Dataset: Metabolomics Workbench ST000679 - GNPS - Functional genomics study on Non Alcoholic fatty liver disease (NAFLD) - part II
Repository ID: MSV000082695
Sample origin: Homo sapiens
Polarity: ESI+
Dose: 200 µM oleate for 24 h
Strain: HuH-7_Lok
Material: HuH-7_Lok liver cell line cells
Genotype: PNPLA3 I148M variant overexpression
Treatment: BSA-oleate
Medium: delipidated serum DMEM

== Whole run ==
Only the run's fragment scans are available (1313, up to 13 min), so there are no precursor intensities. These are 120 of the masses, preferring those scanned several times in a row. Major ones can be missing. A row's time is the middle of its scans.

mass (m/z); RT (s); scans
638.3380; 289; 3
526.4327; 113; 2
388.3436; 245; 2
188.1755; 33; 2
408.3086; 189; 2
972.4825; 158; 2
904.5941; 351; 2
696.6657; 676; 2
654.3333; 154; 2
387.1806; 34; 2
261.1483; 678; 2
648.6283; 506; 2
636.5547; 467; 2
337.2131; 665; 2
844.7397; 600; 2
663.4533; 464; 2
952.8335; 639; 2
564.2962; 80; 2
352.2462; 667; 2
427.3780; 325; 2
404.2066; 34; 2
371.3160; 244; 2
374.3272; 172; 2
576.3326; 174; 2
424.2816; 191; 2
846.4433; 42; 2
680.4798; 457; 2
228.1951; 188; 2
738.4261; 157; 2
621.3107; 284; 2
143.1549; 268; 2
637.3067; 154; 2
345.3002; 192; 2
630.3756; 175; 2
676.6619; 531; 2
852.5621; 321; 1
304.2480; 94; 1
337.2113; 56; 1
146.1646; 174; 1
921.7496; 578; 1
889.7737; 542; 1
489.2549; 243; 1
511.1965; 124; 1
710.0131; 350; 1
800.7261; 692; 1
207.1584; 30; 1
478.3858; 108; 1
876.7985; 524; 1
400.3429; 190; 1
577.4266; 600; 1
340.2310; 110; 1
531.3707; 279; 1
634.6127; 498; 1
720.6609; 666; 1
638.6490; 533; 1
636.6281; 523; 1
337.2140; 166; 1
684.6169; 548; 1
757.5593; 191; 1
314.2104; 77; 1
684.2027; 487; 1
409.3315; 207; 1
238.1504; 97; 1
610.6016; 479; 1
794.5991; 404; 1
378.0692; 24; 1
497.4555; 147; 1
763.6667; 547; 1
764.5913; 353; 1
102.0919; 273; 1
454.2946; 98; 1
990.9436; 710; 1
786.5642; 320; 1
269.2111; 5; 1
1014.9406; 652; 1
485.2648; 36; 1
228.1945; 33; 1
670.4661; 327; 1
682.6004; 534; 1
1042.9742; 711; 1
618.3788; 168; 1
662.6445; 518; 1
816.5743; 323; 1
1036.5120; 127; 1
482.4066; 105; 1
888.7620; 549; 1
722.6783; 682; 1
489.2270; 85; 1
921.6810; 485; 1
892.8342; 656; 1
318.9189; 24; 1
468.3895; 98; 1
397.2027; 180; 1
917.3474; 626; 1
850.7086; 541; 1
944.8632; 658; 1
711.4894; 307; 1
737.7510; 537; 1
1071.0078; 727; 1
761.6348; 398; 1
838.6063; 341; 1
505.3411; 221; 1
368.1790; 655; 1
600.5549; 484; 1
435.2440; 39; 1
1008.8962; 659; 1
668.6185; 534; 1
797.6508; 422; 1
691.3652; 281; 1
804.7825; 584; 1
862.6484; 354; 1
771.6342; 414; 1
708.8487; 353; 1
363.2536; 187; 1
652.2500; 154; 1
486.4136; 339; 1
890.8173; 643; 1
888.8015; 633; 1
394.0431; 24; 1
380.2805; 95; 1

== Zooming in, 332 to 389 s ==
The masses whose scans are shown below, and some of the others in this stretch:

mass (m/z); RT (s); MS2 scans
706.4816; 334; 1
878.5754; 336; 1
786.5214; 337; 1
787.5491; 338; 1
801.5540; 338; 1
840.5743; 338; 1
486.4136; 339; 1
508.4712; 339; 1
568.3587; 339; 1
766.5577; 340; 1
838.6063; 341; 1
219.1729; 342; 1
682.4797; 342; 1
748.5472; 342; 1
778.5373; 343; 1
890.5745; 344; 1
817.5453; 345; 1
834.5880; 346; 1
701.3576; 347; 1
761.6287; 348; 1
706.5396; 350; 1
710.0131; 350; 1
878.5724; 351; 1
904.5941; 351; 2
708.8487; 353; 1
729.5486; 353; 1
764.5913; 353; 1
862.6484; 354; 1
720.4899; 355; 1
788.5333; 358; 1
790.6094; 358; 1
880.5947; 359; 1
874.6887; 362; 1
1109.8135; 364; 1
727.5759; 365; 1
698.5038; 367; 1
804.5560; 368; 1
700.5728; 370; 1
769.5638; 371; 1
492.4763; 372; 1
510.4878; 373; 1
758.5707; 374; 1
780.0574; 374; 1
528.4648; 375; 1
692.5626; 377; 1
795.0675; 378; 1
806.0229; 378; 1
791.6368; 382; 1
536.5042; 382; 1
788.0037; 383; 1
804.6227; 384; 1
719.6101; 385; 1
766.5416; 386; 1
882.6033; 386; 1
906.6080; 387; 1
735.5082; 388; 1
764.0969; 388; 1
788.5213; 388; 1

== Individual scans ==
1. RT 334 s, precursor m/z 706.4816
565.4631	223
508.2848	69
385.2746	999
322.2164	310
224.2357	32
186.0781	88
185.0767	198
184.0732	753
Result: The ion is C40H69NO7P+. Confidence 0.96.
Assigned peaks:
- 184.0732: C5H15NO4P+
- 385.2746: C25H37O3+
- 508.2848: C27H43NO6P+ (C13H26O lost)
- 565.4631: C38H61O3+ (C2H8NO4P lost)

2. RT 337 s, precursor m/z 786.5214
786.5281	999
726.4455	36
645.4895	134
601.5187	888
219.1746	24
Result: The ion is C42H77NO10P+. Confidence 1.00. Class: Glycerophospholipids.
Assigned peaks:
- 601.5187: C39H69O4+ (C3H8NO6P lost)
- 786.5281: C42H77NO10P+ (precursor)

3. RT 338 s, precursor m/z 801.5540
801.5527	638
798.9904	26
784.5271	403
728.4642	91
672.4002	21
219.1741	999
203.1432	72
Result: [M+NH4]+ of C48H69N3O6; best candidate, uncertain: Irganox 3114, CC(C)(C)c1cc(Cn2c(=O)n(Cc3cc(C(C)(C)C)c(O)c(C(C)(C)C)c3)c(=O)n(Cc3cc(C(C)(C)C)c(O)c(C(C)(C)C)c3)c2=O)cc(C(C)(C)C)c1O. Confidence 0.66. Class: Benzene and substituted derivatives.
Assigned peaks:
- 203.1432: C14H19O+
- 219.1741: C15H23O+
- 728.4642: C44H62N3O6+ (C4H11N lost)
- 784.5271: C48H70N3O6+ (NH3 lost)
- 801.5527: C48H73N4O6+ (precursor)
Possible structures for C48H69N3O6 [M+NH4]+ (probability):
- Irganox 3114, CC(C)(C)c1cc(Cn2c(=O)n(Cc3cc(C(C)(C)C)c(O)c(C(C)(C)C)c3)c(=O)n(Cc3cc(C(C)(C)C)c(O)c(C(C)(C)C)c3)c2=O)cc(C(C)(C)C)c1O, p=0.66
- something else, p=0.34

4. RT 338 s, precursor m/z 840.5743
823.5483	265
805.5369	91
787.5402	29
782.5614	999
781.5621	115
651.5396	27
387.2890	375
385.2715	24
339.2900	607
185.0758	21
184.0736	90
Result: The ion is C46H83NO10P+. Confidence 0.99. Class: Glycerophospholipids.
Assigned peaks:
- 184.0736: C5H15NO4P+
- 339.2900: C21H39O3+
- 387.2890: C25H39O3+
- 781.5621: C44H80NO8P+•
- 805.5369: C46H78O9P+ (H2O + NH3 lost)
- 823.5483: C46H80O10P+ (NH3 lost)

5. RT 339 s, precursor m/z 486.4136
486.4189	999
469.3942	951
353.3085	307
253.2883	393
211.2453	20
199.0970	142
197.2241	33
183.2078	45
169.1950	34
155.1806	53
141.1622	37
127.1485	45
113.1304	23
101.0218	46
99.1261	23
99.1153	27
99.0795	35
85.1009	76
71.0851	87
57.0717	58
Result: The ion is C28H56NO5+.

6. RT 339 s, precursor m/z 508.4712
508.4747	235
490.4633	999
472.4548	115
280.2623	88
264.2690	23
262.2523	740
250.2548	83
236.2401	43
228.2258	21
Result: A weak lead: Cer 32:2;O2, C32H61NO3, [M+H]+. Confidence 0.67.
Assigned peaks:
- 250.2548: C17H32N+
- 262.2523: C18H32N+
- 280.2623: C18H34NO+
- 472.4548: C32H58NO+ (2 H2O lost)
- 490.4633: C32H60NO2+ (H2O lost)
- 508.4747: C32H62NO3+ (precursor)

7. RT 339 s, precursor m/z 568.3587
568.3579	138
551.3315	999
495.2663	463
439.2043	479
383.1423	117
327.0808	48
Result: C34H51NO4P+; most likely C34H47O4P as [M+NH4]+. No structure assigned. Confidence 0.90.
Assigned peaks:
- 383.1423: C22H24O4P+ (C12H27N lost)
- 439.2043: C26H32O4P+ (C8H19N lost)
- 495.2663: C30H40O4P+ (C4H11N lost)
- 551.3315: C34H48O4P+ (NH3 lost)
- 568.3579: C34H51NO4P+ (precursor)
Possible structures for C34H47O4P [M+NH4]+ (probability):
- bis(2,4-ditert-butylphenyl) phenyl phosphate, CC(C)(C)c1ccc(OP(=O)(Oc2ccccc2)Oc2ccc(C(C)(C)C)cc2C(C)(C)C)c(C(C)(C)C)c1, p=0.22
- CC(C)(C)c1ccc(OP(=O)(Oc2ccc(C(C)(C)C)cc2)Oc2ccc(C(C)(C)C)cc2C(C)(C)C)cc1 (in silico), p=0.12
- something else, p=0.66

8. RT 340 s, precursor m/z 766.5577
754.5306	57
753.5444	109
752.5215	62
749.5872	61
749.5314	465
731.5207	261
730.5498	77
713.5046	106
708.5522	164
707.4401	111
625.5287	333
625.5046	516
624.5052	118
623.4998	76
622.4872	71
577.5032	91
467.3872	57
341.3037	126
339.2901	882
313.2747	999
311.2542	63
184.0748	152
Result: C40H81NO10P+; most likely C40H77O10P as [M+NH4]+. No structure assigned. Confidence 0.82. Class: Glycerophospholipids. A better scan would help confirm this.
Assigned peaks:
- 184.0748: C12H10NO+
- 313.2747: C19H37O3+
- 339.2901: C21H39O3+
- 341.3037: C21H41O3+
- 467.3872: C25H56O5P+
- 577.5032: C33H69O7+ (C7H12NO3P lost)
- 623.4998: C34H72O7P+ (C6H9NO3 lost)
- 625.5046: C37H69O7+
- 625.5287: C38H74O4P+ (C2H7NO6 lost)
- 708.5522: C38H79NO8P+ (C2H2O2 lost)
- 731.5207: C40H76O9P+ (H2O + NH3 lost)
- 749.5314: C40H78O10P+ (NH3 lost)

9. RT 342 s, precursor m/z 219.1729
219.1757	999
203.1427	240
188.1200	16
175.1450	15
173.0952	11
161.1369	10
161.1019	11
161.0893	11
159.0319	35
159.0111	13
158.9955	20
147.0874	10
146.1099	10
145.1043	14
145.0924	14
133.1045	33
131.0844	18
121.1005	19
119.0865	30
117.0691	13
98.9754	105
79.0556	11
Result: The ion is C15H23O+. A better scan would help confirm this. Confidence 0.97.
Assigned peaks:
- 117.0691: C9H9+ (C6H14O lost)
- 119.0865: C9H11+ (C6H12O lost)
- 121.1005: C9H13+ (C6H10O lost)
- 131.0844: C10H11+ (C5H12O lost)
- 203.1427: C14H19O+ (CH4 lost)
- 219.1757: C15H23O+ (precursor)

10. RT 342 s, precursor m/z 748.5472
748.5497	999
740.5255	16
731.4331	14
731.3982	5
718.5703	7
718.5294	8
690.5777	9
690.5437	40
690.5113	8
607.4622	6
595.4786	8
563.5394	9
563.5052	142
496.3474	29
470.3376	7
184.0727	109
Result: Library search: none. Candidate ion formulas, none certain: C40H79NO9P+ 0.49.

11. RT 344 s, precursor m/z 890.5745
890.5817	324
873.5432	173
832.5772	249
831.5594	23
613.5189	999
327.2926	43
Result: The ion is C46H85NO13P+. Confidence 0.99. Class: Glycerophospholipids.
Assigned peaks:
- 613.5189: C40H69O4+
- 873.5432: C46H82O13P+ (NH3 lost)
- 890.5817: C46H85NO13P+ (precursor)

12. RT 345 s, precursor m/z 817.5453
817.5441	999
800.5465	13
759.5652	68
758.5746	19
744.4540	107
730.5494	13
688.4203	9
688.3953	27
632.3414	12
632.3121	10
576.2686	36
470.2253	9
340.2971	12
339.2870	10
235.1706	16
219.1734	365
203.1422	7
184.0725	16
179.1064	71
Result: The ion is C48H73N4O7+. Confidence 0.94. Class: Benzene and substituted derivatives.
Assigned peaks:
- 179.1064: C11H15O2+
- 219.1734: C15H23O+
- 235.1706: C15H23O2+
- 576.2686: C32H38N3O7+
- 688.3953: C40H54N3O7+ (C8H19N lost)
- 744.4540: C44H62N3O7+ (C4H11N lost)
- 817.5441: C48H73N4O7+ (precursor)
Possible structures for C48H69N3O7 [M+NH4]+ (probability):
- CC(C)(C)c1cc(Cn2c(=O)n(Cc3cc(C(C)(C)C)c(O)c(C(C)(C)C)c3)c(=O)n(Cc3cc(C(C)(C)C)c(O)c(C(C)(C)CO)c3)c2=O)cc(C(C)(C)C)c1O (in silico), p=0.08
- CC(C)(C)c1cc(Cn2c(=O)n(Cc3cc(C(C)(C)C)c(O)c(C(C)(C)C)c3)c(=O)n(Cc3cc(C(C)(C)C)c(O)c(C(C)(C)C)c3O)c2=O)cc(C(C)(C)C)c1O (in silico), p=0.06
- something else, p=0.86

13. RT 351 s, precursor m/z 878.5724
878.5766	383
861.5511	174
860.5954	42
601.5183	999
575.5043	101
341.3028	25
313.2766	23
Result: phosphatidylinositol; PI 36:3; C45H81O13P; [M+NH4]+. Only the total of carbons and double bonds is known.
Assigned peaks:
- 575.5043: C37H67O4+
- 601.5183: C39H69O4+
- 861.5511: C45H82O13P+ (NH3 lost)
- 878.5766: C45H85NO13P+ (precursor)

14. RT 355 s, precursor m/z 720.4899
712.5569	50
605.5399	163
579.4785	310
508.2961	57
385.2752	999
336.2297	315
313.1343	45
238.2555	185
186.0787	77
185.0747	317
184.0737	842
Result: The ion is C41H71NO7P+. Confidence 0.99. Class: Glycerophospholipids.
Assigned peaks:
- 184.0737: C5H15NO4P+
- 385.2752: C25H37O3+
- 579.4785: C39H63O3+ (C2H8NO4P lost)
- 605.5399: C38H71NO4+•

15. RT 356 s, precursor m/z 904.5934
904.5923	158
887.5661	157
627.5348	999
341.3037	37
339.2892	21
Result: C47H87NO13P+; most likely C47H83O13P as [M+NH4]+. No structure assigned. Confidence 1.00. Class: Glycerophospholipids.
Assigned peaks:
- 627.5348: C41H71O4+
- 887.5661: C47H84O13P+ (NH3 lost)
- 904.5923: C47H87NO13P+ (precursor)

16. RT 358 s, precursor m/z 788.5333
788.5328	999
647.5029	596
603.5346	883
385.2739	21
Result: Tentative composition C42H77NO10P+. What was isolated is the M+2 isotope of that ion. Confidence 0.66.

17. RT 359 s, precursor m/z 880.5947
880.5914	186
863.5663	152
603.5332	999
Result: C45H87NO13P+; most likely C45H83O13P as [M+NH4]+. No structure assigned. Confidence 1.00. Class: Glycerophospholipids.
Assigned peaks:
- 603.5332: C39H71O4+
- 863.5663: C45H84O13P+ (NH3 lost)
- 880.5914: C45H87NO13P+ (precursor)

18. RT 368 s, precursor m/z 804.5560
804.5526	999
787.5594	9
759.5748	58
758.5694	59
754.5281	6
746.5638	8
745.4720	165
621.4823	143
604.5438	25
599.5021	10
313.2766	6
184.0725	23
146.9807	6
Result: C44H80NNaO8P+; most likely C44H80NO8P as [M+Na]+. No structure assigned. Confidence 0.71.
Assigned peaks:
- 745.4720: C41H71NaO8P+ (C3H9N lost)
- 804.5526: C44H80NNaO8P+ (precursor)

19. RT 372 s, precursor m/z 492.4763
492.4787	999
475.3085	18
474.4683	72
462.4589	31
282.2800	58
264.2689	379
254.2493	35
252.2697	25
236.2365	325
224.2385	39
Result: The ion is C32H62NO2+. Confidence 1.00.
Assigned peaks:
- 224.2385: C15H30N+
- 236.2365: C16H30N+
- 252.2697: C17H34N+
- 254.2493: C16H32NO+
- 264.2689: C18H34N+
- 282.2800: C18H36NO+
- 474.4683: C32H60NO+ (H2O lost)
- 492.4787: C32H62NO2+ (precursor)

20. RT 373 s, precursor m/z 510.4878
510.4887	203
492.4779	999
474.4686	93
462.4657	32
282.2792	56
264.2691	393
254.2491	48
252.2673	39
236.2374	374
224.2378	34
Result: Cer 32:1;O2, C32H63NO3, [M+H]+; ceramide by its class-specific fragments.
Assigned peaks:
- 236.2374: C16H30N+
- 254.2491: C16H32NO+
- 264.2691: C18H34N+
- 282.2792: C18H36NO+
- 474.4686: C32H60NO+ (2 H2O lost)
- 492.4779: C32H62NO2+ (H2O lost)
- 510.4887: C32H64NO3+ (precursor)

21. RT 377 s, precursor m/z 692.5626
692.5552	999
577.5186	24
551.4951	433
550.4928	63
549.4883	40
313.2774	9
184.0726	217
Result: Level 3: PC O-30:0 | C38H78NO7P | [M+H]+.
Assigned peaks:
- 184.0726: C5H15NO4P+
- 549.4883: C35H65O4+
- 550.4928: C31H69NO4P+ (C7H10O3 lost)
- 577.5186: C37H69O4+
- 692.5552: C38H79NO7P+ (precursor)

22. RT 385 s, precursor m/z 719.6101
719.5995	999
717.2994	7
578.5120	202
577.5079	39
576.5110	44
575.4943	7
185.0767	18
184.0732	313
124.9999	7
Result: SM 35:0;O2, C40H83N2O6P, [M+H]+; sphingomyelin by its class-specific fragments. Sum composition; the individual chains are not resolved.
Assigned peaks:
- 184.0732: C5H15NO4P+
- 576.5110: C33H71NO4P+ (C7H13NO2 lost)
- 719.5995: C40H84N2O6P+ (precursor)

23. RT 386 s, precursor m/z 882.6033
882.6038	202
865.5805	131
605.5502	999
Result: C45H89NO13P+; most likely C45H85O13P as [M+NH4]+. No structure assigned. Confidence 1.00. Class: Glycerophospholipids.
Assigned peaks:
- 605.5502: C39H73O4+
- 865.5805: C45H86O13P+ (NH3 lost)
- 882.6038: C45H89NO13P+ (precursor)

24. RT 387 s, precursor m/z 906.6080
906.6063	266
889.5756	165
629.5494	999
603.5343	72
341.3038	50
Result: phosphatidylinositol; PI 38:3; C47H85O13P; [M+NH4]+.
Assigned peaks:
- 341.3038: C21H41O3+
- 603.5343: C39H71O4+
- 629.5494: C41H73O4+
- 889.5756: C47H86O13P+ (NH3 lost)
- 906.6063: C47H89NO13P+ (precursor)

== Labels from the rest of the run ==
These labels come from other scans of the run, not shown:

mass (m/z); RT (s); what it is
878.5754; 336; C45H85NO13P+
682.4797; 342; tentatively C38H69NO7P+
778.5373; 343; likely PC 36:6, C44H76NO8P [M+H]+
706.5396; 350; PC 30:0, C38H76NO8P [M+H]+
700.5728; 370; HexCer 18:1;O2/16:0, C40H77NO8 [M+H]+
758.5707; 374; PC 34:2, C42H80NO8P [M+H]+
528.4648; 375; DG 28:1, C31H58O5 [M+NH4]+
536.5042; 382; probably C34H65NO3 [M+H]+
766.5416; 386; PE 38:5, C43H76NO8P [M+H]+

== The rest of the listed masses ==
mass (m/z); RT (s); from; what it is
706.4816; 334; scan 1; C40H69NO7P+
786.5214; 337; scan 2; C42H77NO10P+
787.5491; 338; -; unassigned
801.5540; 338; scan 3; tentatively Irganox 3114, C48H69N3O6 [M+NH4]+, usually a lab contaminant
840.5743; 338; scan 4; C46H83NO10P+
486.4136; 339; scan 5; probably C28H56NO5+
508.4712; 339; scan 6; tentatively Cer 32:2;O2, C32H61NO3 [M+H]+
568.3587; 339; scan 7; probably C34H47O4P [M+NH4]+
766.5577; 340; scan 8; probably C40H77O10P [M+NH4]+
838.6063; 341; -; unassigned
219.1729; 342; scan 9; probably C15H23O+
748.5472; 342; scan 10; unassigned
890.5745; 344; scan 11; C46H85NO13P+
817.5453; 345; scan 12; C48H73N4O7+
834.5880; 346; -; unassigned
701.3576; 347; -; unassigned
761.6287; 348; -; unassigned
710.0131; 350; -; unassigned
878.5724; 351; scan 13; PI 36:3, C45H81O13P [M+NH4]+
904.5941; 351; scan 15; probably C47H83O13P [M+NH4]+
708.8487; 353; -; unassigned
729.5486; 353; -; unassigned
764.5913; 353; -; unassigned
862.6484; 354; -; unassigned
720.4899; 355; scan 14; C41H71NO7P+
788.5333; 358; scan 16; perhaps an isotope peak of C42H77NO10P+
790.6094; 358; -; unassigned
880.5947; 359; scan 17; probably C45H83O13P [M+NH4]+
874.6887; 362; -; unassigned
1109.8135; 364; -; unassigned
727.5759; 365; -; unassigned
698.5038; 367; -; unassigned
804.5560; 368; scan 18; probably C44H80NO8P [M+Na]+
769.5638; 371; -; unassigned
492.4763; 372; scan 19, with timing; probably [M+H-H2O]+ of the molecule that gives 510.4878 (Cer 32:1;O2)
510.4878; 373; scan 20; Cer 32:1;O2, C32H63NO3 [M+H]+
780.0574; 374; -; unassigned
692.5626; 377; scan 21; PC O-30:0, C38H78NO7P [M+H]+
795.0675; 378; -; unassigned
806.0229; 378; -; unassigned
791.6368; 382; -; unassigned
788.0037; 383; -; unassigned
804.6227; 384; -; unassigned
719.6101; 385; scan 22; SM 35:0;O2, C40H83N2O6P [M+H]+
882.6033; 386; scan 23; probably C45H85O13P [M+NH4]+
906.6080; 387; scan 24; PI 38:3, C47H85O13P [M+NH4]+
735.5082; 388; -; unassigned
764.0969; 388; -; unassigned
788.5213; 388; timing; probably [M+Na]+ of the molecule that gives 766.5416 (PE 38:5)

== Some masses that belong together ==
- At 373 s, 2 masses probably come from one molecule, Cer 32:1;O2 (C32H63NO3): 510.4878 [M+H]+ and 492.4763 [M+H-H2O]+.
- At 386 s, 2 masses probably come from one molecule, PE 38:5 (C43H76NO8P): 766.5416 [M+H]+ and 788.5213 [M+Na]+.